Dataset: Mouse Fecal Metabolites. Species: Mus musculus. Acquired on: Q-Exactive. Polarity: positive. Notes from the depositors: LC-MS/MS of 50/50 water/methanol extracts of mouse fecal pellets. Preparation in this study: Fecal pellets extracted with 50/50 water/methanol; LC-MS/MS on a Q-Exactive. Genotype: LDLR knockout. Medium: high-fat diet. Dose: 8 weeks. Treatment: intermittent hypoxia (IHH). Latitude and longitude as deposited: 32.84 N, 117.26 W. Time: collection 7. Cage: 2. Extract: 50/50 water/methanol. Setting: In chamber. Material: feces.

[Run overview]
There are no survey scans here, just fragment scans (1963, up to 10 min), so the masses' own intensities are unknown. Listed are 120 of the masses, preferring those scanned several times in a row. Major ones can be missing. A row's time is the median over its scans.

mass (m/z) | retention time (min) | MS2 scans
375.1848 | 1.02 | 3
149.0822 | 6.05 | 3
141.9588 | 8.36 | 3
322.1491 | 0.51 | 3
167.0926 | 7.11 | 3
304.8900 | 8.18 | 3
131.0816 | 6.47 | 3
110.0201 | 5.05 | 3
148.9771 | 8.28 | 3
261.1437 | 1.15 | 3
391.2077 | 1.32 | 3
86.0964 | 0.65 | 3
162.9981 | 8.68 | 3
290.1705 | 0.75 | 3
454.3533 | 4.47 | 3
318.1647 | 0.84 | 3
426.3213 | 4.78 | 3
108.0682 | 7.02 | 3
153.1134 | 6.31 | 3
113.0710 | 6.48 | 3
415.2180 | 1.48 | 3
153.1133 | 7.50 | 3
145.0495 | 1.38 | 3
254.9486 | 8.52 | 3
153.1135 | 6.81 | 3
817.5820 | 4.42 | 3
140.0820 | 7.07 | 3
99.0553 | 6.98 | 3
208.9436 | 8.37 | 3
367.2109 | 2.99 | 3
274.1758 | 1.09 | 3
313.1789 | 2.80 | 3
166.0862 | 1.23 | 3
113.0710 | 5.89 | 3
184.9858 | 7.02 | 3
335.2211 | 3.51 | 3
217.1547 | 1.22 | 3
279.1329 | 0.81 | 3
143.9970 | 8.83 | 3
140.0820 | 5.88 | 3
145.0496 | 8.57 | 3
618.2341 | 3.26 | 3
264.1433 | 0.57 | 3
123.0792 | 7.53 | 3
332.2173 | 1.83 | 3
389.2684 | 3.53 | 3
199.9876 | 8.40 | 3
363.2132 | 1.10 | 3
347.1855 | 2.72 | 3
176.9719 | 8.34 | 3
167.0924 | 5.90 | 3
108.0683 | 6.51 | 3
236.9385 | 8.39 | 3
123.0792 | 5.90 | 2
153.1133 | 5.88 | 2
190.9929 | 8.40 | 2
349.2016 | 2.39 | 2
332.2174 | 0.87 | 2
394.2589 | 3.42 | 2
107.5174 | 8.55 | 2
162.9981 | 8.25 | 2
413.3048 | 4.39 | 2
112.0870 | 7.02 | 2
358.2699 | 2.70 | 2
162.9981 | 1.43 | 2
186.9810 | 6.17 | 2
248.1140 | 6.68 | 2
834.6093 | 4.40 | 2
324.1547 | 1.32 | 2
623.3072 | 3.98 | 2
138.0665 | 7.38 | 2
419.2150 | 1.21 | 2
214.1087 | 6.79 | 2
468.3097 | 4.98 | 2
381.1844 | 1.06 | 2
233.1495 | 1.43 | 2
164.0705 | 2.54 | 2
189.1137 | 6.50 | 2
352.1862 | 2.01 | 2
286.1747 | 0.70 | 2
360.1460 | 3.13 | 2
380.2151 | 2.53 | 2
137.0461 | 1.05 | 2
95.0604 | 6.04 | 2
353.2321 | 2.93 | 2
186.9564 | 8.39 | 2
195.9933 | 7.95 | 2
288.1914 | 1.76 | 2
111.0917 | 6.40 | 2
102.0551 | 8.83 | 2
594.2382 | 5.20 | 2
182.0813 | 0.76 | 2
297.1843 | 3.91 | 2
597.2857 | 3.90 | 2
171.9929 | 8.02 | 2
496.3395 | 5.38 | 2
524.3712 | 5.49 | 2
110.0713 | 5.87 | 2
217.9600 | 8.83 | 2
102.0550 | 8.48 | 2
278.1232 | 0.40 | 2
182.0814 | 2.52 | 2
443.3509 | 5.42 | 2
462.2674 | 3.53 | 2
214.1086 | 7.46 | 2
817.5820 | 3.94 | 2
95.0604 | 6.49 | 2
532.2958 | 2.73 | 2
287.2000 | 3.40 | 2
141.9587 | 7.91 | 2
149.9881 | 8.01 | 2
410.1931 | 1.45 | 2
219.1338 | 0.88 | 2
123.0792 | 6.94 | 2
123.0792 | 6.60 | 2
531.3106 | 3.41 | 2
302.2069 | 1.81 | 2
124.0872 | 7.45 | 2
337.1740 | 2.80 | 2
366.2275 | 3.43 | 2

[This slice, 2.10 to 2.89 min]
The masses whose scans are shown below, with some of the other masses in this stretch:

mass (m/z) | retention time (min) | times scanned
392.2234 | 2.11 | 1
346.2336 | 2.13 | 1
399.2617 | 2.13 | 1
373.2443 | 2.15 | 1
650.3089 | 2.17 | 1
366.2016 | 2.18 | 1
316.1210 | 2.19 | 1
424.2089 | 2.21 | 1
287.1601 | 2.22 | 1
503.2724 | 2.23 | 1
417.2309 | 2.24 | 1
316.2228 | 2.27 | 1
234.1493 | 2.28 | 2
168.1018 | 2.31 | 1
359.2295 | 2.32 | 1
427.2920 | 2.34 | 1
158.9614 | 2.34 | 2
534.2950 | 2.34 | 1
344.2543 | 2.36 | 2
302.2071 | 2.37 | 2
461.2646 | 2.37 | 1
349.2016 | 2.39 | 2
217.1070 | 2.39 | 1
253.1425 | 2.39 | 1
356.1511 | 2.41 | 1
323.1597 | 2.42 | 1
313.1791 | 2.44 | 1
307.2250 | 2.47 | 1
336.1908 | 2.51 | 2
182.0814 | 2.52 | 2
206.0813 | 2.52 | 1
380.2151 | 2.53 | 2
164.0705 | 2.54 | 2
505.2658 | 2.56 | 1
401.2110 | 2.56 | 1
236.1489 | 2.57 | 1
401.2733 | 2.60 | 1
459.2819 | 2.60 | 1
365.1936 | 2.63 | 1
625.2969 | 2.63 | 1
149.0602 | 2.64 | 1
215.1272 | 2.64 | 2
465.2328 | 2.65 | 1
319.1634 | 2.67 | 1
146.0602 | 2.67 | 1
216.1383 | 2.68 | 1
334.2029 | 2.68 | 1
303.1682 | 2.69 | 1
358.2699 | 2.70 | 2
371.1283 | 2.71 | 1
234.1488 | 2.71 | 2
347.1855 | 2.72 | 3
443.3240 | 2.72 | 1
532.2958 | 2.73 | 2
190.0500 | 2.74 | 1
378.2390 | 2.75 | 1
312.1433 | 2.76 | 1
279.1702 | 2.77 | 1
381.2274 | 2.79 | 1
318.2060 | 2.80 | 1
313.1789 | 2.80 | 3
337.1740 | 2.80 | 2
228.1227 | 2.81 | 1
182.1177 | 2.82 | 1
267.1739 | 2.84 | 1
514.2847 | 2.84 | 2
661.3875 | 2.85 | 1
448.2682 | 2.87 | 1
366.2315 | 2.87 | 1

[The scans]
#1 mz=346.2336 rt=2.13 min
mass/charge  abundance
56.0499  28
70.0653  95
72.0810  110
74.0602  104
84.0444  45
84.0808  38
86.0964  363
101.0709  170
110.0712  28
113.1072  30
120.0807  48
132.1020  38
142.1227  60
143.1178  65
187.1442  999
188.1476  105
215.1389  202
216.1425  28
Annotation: Ion C16H32N3O5+, likely [M+H]+ of C16H31N3O5; structure open. Estimated probability 0.97. Likely class: Polypeptides.
Ranked candidates for C16H31N3O5 [M+H]+:
Thr-Ile-Ile, CCC(C)C(NC(=O)C(NC(=O)C(N)C(C)O)C(C)CC)C(=O)O 0.13
Thr-Ile-Leu, CCC(C)C(NC(=O)C(N)C(C)O)C(=O)NC(CC(C)C)C(=O)O 0.07
Thr-Leu-Ile, CCC(C)C(NC(=O)C(CC(C)C)NC(=O)C(N)C(C)O)C(=O)O 0.05
something else 0.75
Peak assignments:
70.0653 C4H8N+
72.0810 C4H10N+
74.0602 C3H8NO+
84.0444 C4H6NO+
86.0964 C5H12N+
101.0709 C4H9N2O+
120.0807 C8H10N+
142.1227 C8H16NO+
143.1178 C7H15N2O+
187.1442 C9H19N2O2+
215.1389 C10H19N2O3+

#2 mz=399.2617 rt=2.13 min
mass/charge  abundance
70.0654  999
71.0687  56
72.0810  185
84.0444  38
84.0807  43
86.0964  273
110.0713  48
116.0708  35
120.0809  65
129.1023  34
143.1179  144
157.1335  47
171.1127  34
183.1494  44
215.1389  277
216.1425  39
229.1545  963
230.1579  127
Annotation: [M+H]+ of C19H34N4O5; a weak lead is CCC(C)C(NC(=O)C1CCCN1C(=O)C(NC(=O)C(C)N)C(C)C)C(=O)O or something close to it. Estimated probability 0.52. Likely class: Polypeptides.
Ranked candidates for C19H34N4O5 [M+H]+:
CCC(C)C(NC(=O)C1CCCN1C(=O)C(NC(=O)C(C)N)C(C)C)C(=O)O 0.12
CCC(C)C(NC(=O)C1CCCN1C(=O)C(C)NC(=O)C(N)C(C)C)C(=O)O (in silico) 0.04
something else 0.84
Peak assignments:
70.0654 C4H8N+
72.0810 C4H10N+
84.0807 C5H10N+
86.0964 C5H12N+
110.0713 C5H8N3+
120.0809 C8H10N+
143.1179 C7H15N2O+
157.1335 C8H17N2O+
183.1494 C10H19N2O+
215.1389 C10H19N2O3+
229.1545 C11H21N2O3+

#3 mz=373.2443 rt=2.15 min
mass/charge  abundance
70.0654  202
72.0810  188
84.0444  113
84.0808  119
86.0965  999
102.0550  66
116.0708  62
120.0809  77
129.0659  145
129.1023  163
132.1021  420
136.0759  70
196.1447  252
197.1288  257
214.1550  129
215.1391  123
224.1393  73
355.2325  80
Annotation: Ion C17H33N4O5+, likely [M+H]+ of C17H32N4O5; structure open. Estimated probability 0.96.
Ranked candidates for C17H32N4O5 [M+H]+:
Gln-Ile-Leu, CCC(C)C(NC(=O)C(N)CCC(N)=O)C(=O)NC(CC(C)C)C(=O)O 0.08
Gln-Leu-Ile, CCC(C)C(NC(=O)C(CC(C)C)NC(=O)C(N)CCC(N)=O)C(=O)O 0.05
Gln-Leu-Leu, CC(C)CC(NC(=O)C(CC(C)C)NC(=O)C(N)CCC(N)=O)C(=O)O 0.05
something else 0.82
Peak assignments:
70.0654 C4H8N+
72.0810 C4H10N+
84.0444 C4H6NO+
84.0808 C5H10N+
86.0965 C5H12N+
102.0550 C4H8NO2+
116.0708 C5H10NO2+
120.0809 C8H10N+
129.0659 C5H9N2O2+
129.1023 C6H13N2O+
132.1021 C6H14NO2+
136.0759 C8H10NO+
196.1447 C10H18N3O+
197.1288 C10H17N2O2+
214.1550 C10H20N3O2+
215.1391 C10H19N2O3+
224.1393 C11H18N3O2+
355.2325 C17H31N4O4+ (loss of H2O)

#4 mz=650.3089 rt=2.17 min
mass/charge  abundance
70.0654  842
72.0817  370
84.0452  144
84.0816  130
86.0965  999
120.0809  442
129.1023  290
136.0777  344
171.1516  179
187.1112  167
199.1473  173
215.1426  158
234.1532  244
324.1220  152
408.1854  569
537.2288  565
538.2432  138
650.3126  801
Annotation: Ion C27H45N7NaO10+, likely [M+Na]+ of C27H45N7O10; structure open. Another ion of the same compound would help confirm this. Estimated probability 0.85.
Peak assignments:
70.0654 C4H8N+
72.0817 C4H10N+
84.0452 C4H6NO+
84.0816 C5H10N+
86.0965 C5H12N+
120.0809 C8H10N+
129.1023 C6H13N2O+
187.1112 C13H15O+
199.1473 C15H19+
215.1426 C15H19O+
650.3126 C27H45N7NaO10+ (precursor)

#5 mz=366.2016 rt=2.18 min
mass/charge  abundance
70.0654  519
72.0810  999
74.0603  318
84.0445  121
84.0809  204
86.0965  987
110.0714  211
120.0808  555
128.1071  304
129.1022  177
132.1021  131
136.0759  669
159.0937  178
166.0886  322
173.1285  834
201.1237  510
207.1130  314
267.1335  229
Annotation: [M+H]+ of C18H27N3O5; a weak lead is Ser-Ile-Phe, CCC(C)C(NC(=O)C(N)CO)C(=O)NC(Cc1ccccc1)C(=O)O or something close to it. Estimated probability 0.51.
Peak assignments:
70.0654 C4H8N+
72.0810 C4H10N+
74.0603 C3H8NO+
84.0445 C4H6NO+
84.0809 C5H10N+
86.0965 C5H12N+
110.0714 C5H8N3+
120.0808 C8H10N+
128.1071 C7H14NO+
129.1022 C6H13N2O+
132.1021 C6H14NO2+
136.0759 C8H10NO+
173.1285 C8H17N2O2+
201.1237 C9H17N2O3+
207.1130 C11H15N2O2+
267.1335 C13H19N2O4+ (loss of C5H9NO)

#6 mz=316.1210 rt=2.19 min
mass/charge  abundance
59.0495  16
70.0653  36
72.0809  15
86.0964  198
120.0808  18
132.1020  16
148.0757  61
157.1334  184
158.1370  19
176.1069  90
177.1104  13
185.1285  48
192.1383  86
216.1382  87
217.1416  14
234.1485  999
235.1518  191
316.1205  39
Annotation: Ion formula probably C14H22NO5S+. Estimated probability 0.58.
Peak assignments:
86.0964 C5H12N+
148.0757 C9H10NO+
176.1069 C11H14NO+
192.1383 C12H18NO+
216.1382 C14H18NO+
234.1485 C14H20NO2+ (loss of H2O3S)
316.1205 C14H22NO5S+ (precursor)

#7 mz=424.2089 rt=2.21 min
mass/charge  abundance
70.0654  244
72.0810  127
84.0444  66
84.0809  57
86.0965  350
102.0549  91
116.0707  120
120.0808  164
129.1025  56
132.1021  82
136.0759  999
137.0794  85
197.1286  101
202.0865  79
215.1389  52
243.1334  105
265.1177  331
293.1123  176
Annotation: [M+H]+ of C20H29N3O7; a weak lead is Tyr-Ile-Glu, CCC(C)C(NC(=O)C(N)Cc1ccc(O)cc1)C(=O)NC(CCC(=O)O)C(=O)O or something close to it. Estimated probability 0.52.
Peak assignments:
70.0654 C4H8N+
72.0810 C4H10N+
84.0444 C4H6NO+
84.0809 C5H10N+
86.0965 C5H12N+
102.0549 C4H8NO2+
116.0707 C5H10NO2+
120.0808 C8H10N+
129.1025 C6H13N2O+
132.1021 C6H14NO2+
136.0759 C8H10NO+
197.1286 C10H17N2O2+
202.0865 C12H12NO2+
215.1389 C10H19N2O3+
243.1334 C11H19N2O4+
265.1177 C13H17N2O4+
293.1123 C14H17N2O5+

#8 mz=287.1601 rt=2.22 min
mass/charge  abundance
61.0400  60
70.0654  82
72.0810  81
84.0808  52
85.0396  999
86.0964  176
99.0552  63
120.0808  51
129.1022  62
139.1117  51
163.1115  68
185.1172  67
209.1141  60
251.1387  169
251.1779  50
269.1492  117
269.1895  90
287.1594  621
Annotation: Ion formula probably C13H23N2O5+. Estimated probability 0.72.
Peak assignments:
70.0654 C4H8N+
72.0810 C4H10N+
84.0808 C5H10N+
85.0396 C3H5N2O+
86.0964 C5H12N+
99.0552 C4H7N2O+
120.0808 C8H10N+
129.1022 C6H13N2O+
139.1117 C9H15O+
163.1115 C11H15O+
185.1172 C10H17O3+
209.1141 C7H17N2O5+ (loss of C6H6)
251.1387 C13H19N2O3+ (loss of 2 H2O)
269.1492 C13H21N2O4+ (loss of H2O)
287.1594 C13H23N2O5+ (precursor)

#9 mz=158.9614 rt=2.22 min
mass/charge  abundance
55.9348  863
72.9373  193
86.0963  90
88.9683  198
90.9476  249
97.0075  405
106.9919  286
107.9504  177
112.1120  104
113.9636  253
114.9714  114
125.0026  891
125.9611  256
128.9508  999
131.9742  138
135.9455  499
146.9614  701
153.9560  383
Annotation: Reads as salt cluster ion. Estimated probability 0.80.

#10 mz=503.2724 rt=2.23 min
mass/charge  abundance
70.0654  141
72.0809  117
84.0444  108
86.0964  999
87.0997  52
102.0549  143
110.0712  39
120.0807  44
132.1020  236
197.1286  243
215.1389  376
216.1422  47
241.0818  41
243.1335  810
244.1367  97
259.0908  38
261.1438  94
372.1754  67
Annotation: Ion formula probably C22H39N4O9+. Estimated probability 0.58.
Ranked candidates for C22H38N4O9 [M+H]+:
CC(C)CC(N)C(=O)NC(CCC(=O)O)C(=O)NC(CCC(=O)O)C(=O)NC(CC(C)C)C(=O)O 0.07
CCC(C)C(NC(=O)C(CCC(=O)O)NC(=O)C(CCC(=O)O)NC(=O)C(N)CC(C)C)C(=O)O (in silico) 0.03
something else 0.90
Peak assignments:
70.0654 C4H8N+
72.0809 C4H10N+
84.0444 C4H6NO+
86.0964 C5H12N+
102.0549 C4H8NO2+
120.0807 C8H10N+
132.1020 C6H14NO2+
197.1286 C10H17N2O2+
215.1389 C10H19N2O3+
241.0818 C10H13N2O5+
243.1335 C11H19N2O4+
261.1438 C11H21N2O5+
372.1754 C16H26N3O7+

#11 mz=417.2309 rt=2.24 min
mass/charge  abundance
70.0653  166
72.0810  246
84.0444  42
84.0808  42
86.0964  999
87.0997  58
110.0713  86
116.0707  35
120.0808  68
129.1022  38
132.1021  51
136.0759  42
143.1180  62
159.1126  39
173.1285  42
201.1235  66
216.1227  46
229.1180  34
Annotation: Ion formula probably C18H33N4O7+. Estimated probability 0.74.
Peak assignments:
70.0653 C4H8N+
72.0810 C4H10N+
84.0444 C4H6NO+
84.0808 C5H10N+
86.0964 C5H12N+
110.0713 C5H8N3+
120.0808 C8H10N+
132.1021 C6H14NO2+
136.0759 C8H10NO+
143.1180 C7H15N2O+
173.1285 C8H17N2O2+
201.1235 C9H17N2O3+
216.1227 C10H18NO4+

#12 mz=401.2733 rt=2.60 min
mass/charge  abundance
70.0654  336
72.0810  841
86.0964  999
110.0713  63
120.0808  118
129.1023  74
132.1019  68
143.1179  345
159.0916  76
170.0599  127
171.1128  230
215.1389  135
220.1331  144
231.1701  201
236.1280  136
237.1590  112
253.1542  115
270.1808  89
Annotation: Ion C19H37N4O5+, likely [M+H]+ of C19H36N4O5; structure open. Estimated probability 0.96.
Peak assignments:
70.0654 C4H8N+
72.0810 C4H10N+
86.0964 C5H12N+
110.0713 C5H8N3+
120.0808 C8H10N+
129.1023 C6H13N2O+
132.1019 C6H14NO2+
143.1179 C7H15N2O+
159.0916 C10H11N2+
170.0599 C11H8NO+
171.1128 C8H15N2O2+
215.1389 C10H19N2O3+
220.1331 C13H18NO2+
231.1701 C11H23N2O3+
237.1590 C13H21N2O2+
253.1542 C13H21N2O3+
270.1808 C13H24N3O3+

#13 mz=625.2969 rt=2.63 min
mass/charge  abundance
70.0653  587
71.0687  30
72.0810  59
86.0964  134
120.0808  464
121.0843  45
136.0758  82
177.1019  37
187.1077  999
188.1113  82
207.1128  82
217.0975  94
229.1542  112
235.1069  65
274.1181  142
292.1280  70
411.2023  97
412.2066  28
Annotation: Ion C31H41N6O8+, likely [M+H]+ of C31H40N6O8; structure open. Estimated probability 0.99. Likely class: Polypeptides.
Ranked candidates for C31H40N6O8 [M+H]+:
CC(NC(=O)C1CCCN1C(=O)C(Cc1ccccc1)NC(=O)CNC(=O)C(CO)NC(=O)C(N)Cc1ccccc1)C(=O)O (in silico) 0.21
something else 0.79
Peak assignments:
70.0653 C4H8N+
72.0810 C4H10N+
86.0964 C5H12N+
120.0808 C8H10N+
136.0758 C8H10NO+
187.1077 C8H15N2O3+
207.1128 C11H15N2O2+
217.0975 C12H13N2O2+
229.1542 C11H21N2O3+
235.1069 C12H15N2O3+
274.1181 C14H16N3O3+

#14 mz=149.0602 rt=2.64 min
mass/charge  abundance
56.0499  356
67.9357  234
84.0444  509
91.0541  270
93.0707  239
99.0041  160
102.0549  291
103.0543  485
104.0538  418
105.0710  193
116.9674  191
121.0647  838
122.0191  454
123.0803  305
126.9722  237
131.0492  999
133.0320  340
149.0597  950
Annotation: Composition C9H9O2+; not identified further.

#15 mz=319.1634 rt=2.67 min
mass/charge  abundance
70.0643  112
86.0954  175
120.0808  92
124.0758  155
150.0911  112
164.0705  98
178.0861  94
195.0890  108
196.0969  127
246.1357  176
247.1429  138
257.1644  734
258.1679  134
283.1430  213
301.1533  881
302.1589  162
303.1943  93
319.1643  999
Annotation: Ion C17H23N2O4+, likely [M+H]+ of C17H22N2O4; structure open. Estimated probability 0.92.
Peak assignments:
70.0643 C4H8N+
86.0954 C5H12N+
120.0808 C8H10N+
124.0758 C7H10NO+
150.0911 C9H12NO+
164.0705 C9H10NO2+
178.0861 C10H12NO2+
195.0890 C10H13NO3+•
196.0969 C10H14NO3+
246.1357 C14H18N2O2+•
247.1429 C14H19N2O2+ (loss of C3H4O2)
257.1644 C16H21N2O+ (loss of CH2O3)
283.1430 C17H19N2O2+ (loss of 2 H2O)
301.1533 C17H21N2O3+ (loss of H2O)
319.1643 C17H23N2O4+ (precursor)

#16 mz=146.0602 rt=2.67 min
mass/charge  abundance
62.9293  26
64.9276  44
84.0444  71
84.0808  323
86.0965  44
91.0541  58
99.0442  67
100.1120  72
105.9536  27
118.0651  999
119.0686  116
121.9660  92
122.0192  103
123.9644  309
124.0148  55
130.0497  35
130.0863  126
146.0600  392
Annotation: Composition C9H8NO+; not identified further. Estimated probability 1.00. Likely class: Indoles and derivatives.
Peak assignments:
91.0541 C7H7+ (loss of C2HNO)
118.0651 C8H8N+ (loss of CO)
146.0600 C9H8NO+ (precursor)

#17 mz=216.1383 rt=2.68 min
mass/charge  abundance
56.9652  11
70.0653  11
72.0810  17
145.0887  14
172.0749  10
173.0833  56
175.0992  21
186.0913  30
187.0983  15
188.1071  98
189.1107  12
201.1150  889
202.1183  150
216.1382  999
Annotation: Composition C14H18NO+; not identified further. Estimated probability 1.00.
Peak assignments:
188.1071 C12H14NO+ (loss of C2H4)
201.1150 C13H15NO+•
216.1382 C14H18NO+ (precursor)

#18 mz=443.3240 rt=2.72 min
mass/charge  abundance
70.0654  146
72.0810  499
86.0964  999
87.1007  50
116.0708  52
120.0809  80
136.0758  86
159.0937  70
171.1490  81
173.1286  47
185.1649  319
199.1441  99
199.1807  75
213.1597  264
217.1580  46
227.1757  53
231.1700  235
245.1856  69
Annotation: Ion C22H43N4O5+, likely [M+H]+ of C22H42N4O5; structure open. Estimated probability 0.99.
Peak assignments:
70.0654 C4H8N+
72.0810 C4H10N+
86.0964 C5H12N+
116.0708 C5H10NO2+
120.0809 C8H10N+
136.0758 C8H10NO+
171.1490 C9H19N2O+
173.1286 C8H17N2O2+
185.1649 C10H21N2O+
199.1441 C10H19N2O2+
199.1807 C11H23N2O+
213.1597 C11H21N2O2+
217.1580 C15H21O+
227.1757 C12H23N2O2+
231.1700 C11H23N2O3+
245.1856 C12H25N2O3+

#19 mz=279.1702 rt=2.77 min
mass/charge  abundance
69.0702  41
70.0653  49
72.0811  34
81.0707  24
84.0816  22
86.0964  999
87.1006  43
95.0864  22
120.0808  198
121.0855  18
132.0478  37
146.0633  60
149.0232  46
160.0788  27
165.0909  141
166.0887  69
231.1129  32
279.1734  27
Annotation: [M+H]+ of C15H22N2O3. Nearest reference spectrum H-Leu-Phe-OH, OC(=O)C(Cc1ccccc1)NC(=O)C(N)CC(C)C; the fit is partial, so an isomer is as likely.
Peak assignments:
69.0702 C5H9+
70.0653 C4H8N+
72.0811 C4H10N+
81.0707 C6H9+
84.0816 C5H10N+
86.0964 C5H12N+
95.0864 C7H11+
120.0808 C8H10N+
149.0232 C8H5O3+
279.1734 C15H23N2O3+ (precursor)

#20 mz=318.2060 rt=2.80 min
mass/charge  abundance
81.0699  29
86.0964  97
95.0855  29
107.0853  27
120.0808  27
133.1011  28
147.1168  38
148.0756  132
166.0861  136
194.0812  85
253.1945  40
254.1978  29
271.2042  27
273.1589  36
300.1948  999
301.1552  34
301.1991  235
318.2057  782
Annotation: Composition C19H28NO3+; not identified further. Estimated probability 1.00.
Peak assignments:
86.0964 C5H12N+
148.0756 C9H10NO+
166.0861 C9H12NO2+
194.0812 C10H12NO3+
300.1948 C19H26NO2+ (loss of H2O)
318.2057 C19H28NO3+ (precursor)

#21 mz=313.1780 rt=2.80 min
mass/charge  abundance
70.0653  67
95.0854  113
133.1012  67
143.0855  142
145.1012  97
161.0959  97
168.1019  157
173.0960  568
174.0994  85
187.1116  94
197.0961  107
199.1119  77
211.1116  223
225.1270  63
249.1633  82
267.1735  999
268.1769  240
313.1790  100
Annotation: Composition C20H25O3+; not identified further. Estimated probability 1.00.
Peak assignments:
95.0854 C7H11+
133.1012 C10H13+
143.0855 C11H11+
145.1012 C11H13+
161.0959 C11H13O+
173.0960 C12H13O+
187.1116 C13H15O+
197.0961 C14H13O+
199.1119 C14H15O+
211.1116 C15H15O+
225.1270 C16H17O+ (loss of C4H8O2)
249.1633 C19H21+ (loss of CH2O2 + H2O)
267.1735 C19H23O+ (loss of CH2O2)
313.1790 C20H25O3+ (precursor)

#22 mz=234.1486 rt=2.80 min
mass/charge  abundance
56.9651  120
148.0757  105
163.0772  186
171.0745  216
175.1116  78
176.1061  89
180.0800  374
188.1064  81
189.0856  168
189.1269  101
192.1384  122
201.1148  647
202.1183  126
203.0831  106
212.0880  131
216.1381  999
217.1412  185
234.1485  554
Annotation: Composition C14H20NO2+; not identified further. Estimated probability 1.00.
Peak assignments:
148.0757 C9H10NO+ (loss of C5H10O)
175.1116 C12H15O+ (loss of C2H5NO)
176.1061 C11H14NO+ (loss of C3H6O)
188.1064 C12H14NO+ (loss of C2H6O)
189.1269 C13H17O+ (loss of CH3NO)
192.1384 C12H18NO+ (loss of C2H2O)
201.1148 C13H15NO+•
216.1381 C14H18NO+ (loss of H2O)
234.1485 C14H20NO2+ (precursor)

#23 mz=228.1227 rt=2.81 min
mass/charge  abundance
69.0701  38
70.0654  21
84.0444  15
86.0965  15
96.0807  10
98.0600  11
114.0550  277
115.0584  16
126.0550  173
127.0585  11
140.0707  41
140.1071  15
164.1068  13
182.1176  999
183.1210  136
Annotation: Ion C11H18NO4+, likely [M+H]+ of C11H17NO4; structure open. Estimated probability 0.99. Likely class: Carboxylic acids and derivatives.
Ranked candidates for C11H17NO4 [M+H]+:
2-(2,6-dioxopiperidin-1-yl)-4-methylpentanoic acid, CC(C)CC(C(=O)O)N1C(=O)CCCC1=O 0.15
2-(2,6-dioxopiperidin-1-yl)-3-methylpentanoic acid, CCC(C)C(C(=O)O)N1C(=O)CCCC1=O 0.14
2-(2,6-dioxopiperidin-1-yl)hexanoic acid, CCCCC(C(=O)O)N1C(=O)CCCC1=O 0.08
something else 0.63
Peak assignments:
114.0550 C5H8NO2+
126.0550 C6H8NO2+
140.0707 C7H10NO2+ (loss of C4H8O2)
182.1176 C10H16NO2+ (loss of CH2O2)

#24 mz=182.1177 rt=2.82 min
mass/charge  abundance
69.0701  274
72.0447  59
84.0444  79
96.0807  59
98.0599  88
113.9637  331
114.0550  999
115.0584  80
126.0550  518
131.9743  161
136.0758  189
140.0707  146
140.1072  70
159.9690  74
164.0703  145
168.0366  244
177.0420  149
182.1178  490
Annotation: Ion C10H16NO2+, likely [M+H]+ of C10H15NO2; structure open. Estimated probability 0.90.
Peak assignments:
69.0701 C5H9+
72.0447 C3H6NO+
84.0444 C4H6NO+ (loss of C6H10O)
96.0807 C6H10N+ (loss of C4H6O2)
98.0599 C5H8NO+ (loss of C5H8O)
114.0550 C5H8NO2+ (loss of C5H8)
126.0550 C6H8NO2+ (loss of C4H8)
136.0758 C8H10NO+ (loss of C2H6O)
140.0707 C7H10NO2+ (loss of C3H6)
140.1072 C8H14NO+ (loss of C2H2O)
182.1178 C10H16NO2+ (precursor)

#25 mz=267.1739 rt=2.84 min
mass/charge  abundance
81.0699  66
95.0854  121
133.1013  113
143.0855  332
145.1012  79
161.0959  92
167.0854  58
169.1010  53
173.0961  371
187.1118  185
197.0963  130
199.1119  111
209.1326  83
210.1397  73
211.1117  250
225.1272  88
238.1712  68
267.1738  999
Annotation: Composition C19H23O+; not identified further. Estimated probability 0.99.
Peak assignments:
81.0699 C6H9+
95.0854 C7H11+
133.1013 C10H13+
143.0855 C11H11+
145.1012 C11H13+
161.0959 C11H13O+
167.0854 C13H11+
169.1010 C13H13+ (loss of C6H10O)
173.0961 C12H13O+ (loss of C7H10)
187.1118 C13H15O+ (loss of C6H8)
197.0963 C14H13O+ (loss of C5H10)
199.1119 C14H15O+ (loss of C5H8)
209.1326 C16H17+ (loss of C3H6O)
210.1397 C16H18+•
211.1117 C15H15O+ (loss of C4H8)
225.1272 C16H17O+ (loss of C3H6)
238.1712 C18H22+•
267.1738 C19H23O+ (precursor)

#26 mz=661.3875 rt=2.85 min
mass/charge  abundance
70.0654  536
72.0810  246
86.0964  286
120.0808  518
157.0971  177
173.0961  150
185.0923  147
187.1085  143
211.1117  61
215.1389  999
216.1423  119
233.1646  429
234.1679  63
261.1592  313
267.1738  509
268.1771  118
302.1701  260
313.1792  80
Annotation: Ion C33H53N6O8+, likely [M+H]+ of C33H52N6O8; structure open. Estimated probability 0.98.
Ranked candidates for C33H52N6O8 [M+H]+:
CC(C)CC(NC(=O)C(N)Cc1ccccc1)C(=O)NC(C(=O)NC(CO)C(=O)N1CCCC1C(=O)NC(C(=O)O)C(C)C)C(C)C (in silico) 0.14
something else 0.86
Peak assignments:
70.0654 C4H8N+
72.0810 C4H10N+
86.0964 C5H12N+
120.0808 C8H10N+
157.0971 C7H13N2O2+
173.0961 C12H13O+
185.0923 C8H13N2O3+
187.1085 C8H15N2O3+
211.1117 C15H15O+
215.1389 C10H19N2O3+
233.1646 C14H21N2O+
261.1592 C15H21N2O2+
267.1738 C19H23O+
302.1701 C13H24N3O5+

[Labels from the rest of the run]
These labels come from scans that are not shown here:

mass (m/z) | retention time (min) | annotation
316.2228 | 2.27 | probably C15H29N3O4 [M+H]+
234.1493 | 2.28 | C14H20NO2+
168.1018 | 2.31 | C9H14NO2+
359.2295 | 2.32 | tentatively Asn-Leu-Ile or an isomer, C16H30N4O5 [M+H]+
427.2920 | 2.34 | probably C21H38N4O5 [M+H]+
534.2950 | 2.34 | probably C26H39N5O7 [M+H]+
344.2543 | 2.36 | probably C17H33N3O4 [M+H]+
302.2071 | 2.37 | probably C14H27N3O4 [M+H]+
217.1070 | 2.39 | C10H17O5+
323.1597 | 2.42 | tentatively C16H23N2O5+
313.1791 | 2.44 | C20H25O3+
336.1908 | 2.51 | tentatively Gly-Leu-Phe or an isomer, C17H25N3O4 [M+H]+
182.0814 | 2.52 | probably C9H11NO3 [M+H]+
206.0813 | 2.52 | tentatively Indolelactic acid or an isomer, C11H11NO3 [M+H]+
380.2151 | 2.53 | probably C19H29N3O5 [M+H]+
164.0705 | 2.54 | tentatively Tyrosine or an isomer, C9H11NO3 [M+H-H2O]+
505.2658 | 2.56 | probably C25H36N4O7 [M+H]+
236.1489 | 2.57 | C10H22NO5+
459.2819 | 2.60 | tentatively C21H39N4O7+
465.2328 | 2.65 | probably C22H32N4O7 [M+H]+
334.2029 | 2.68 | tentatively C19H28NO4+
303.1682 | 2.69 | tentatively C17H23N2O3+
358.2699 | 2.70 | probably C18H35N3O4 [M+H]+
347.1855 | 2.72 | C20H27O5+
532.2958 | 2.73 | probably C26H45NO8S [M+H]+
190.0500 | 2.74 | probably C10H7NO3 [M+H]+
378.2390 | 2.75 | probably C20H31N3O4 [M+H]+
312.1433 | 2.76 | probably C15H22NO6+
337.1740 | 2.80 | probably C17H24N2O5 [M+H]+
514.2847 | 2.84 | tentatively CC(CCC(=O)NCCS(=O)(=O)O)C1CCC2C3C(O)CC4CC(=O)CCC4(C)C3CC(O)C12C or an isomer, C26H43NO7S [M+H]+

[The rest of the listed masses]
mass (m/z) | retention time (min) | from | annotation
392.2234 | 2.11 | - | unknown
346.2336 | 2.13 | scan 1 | probably C16H31N3O5 [M+H]+
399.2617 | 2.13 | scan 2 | tentatively CCC(C)C(NC(=O)C1CCCN1C(=O)C(NC(=O)C(C)N)C(C)C)C(=O)O or an isomer, C19H34N4O5 [M+H]+
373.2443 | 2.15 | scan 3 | probably C17H32N4O5 [M+H]+
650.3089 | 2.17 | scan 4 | probably C27H45N7O10 [M+Na]+
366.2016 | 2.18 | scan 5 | tentatively Ser-Ile-Phe or an isomer, C18H27N3O5 [M+H]+
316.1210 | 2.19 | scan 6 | tentatively C14H22NO5S+
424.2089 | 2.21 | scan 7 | tentatively Tyr-Ile-Glu or an isomer, C20H29N3O7 [M+H]+
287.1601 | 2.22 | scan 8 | tentatively C13H23N2O5+
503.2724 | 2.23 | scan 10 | tentatively C22H39N4O9+
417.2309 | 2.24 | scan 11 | tentatively C18H33N4O7+
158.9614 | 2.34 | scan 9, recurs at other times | probably a salt cluster ion (perhaps background, or a peak's tail)
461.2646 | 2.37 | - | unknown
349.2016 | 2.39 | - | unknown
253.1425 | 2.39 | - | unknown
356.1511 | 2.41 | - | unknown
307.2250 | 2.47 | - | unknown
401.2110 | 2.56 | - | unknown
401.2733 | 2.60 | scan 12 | probably C19H36N4O5 [M+H]+
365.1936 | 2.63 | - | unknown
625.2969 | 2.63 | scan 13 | probably C31H40N6O8 [M+H]+
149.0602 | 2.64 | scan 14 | probably C9H9O2+
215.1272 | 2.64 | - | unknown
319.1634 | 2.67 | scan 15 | probably C17H22N2O4 [M+H]+
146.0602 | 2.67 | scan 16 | C9H8NO+
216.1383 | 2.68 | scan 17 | C14H18NO+
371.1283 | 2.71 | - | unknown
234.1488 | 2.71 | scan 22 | C14H20NO2+
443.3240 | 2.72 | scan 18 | probably C22H42N4O5 [M+H]+
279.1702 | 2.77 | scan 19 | tentatively H-Leu-Phe-OH or an isomer, C15H22N2O3 [M+H]+
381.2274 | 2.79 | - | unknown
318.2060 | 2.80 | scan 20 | C19H28NO3+
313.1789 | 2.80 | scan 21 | C20H25O3+
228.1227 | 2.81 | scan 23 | probably C11H17NO4 [M+H]+
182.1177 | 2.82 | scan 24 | probably C10H15NO2 [M+H]+
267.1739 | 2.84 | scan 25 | C19H23O+
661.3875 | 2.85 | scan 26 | probably C33H52N6O8 [M+H]+
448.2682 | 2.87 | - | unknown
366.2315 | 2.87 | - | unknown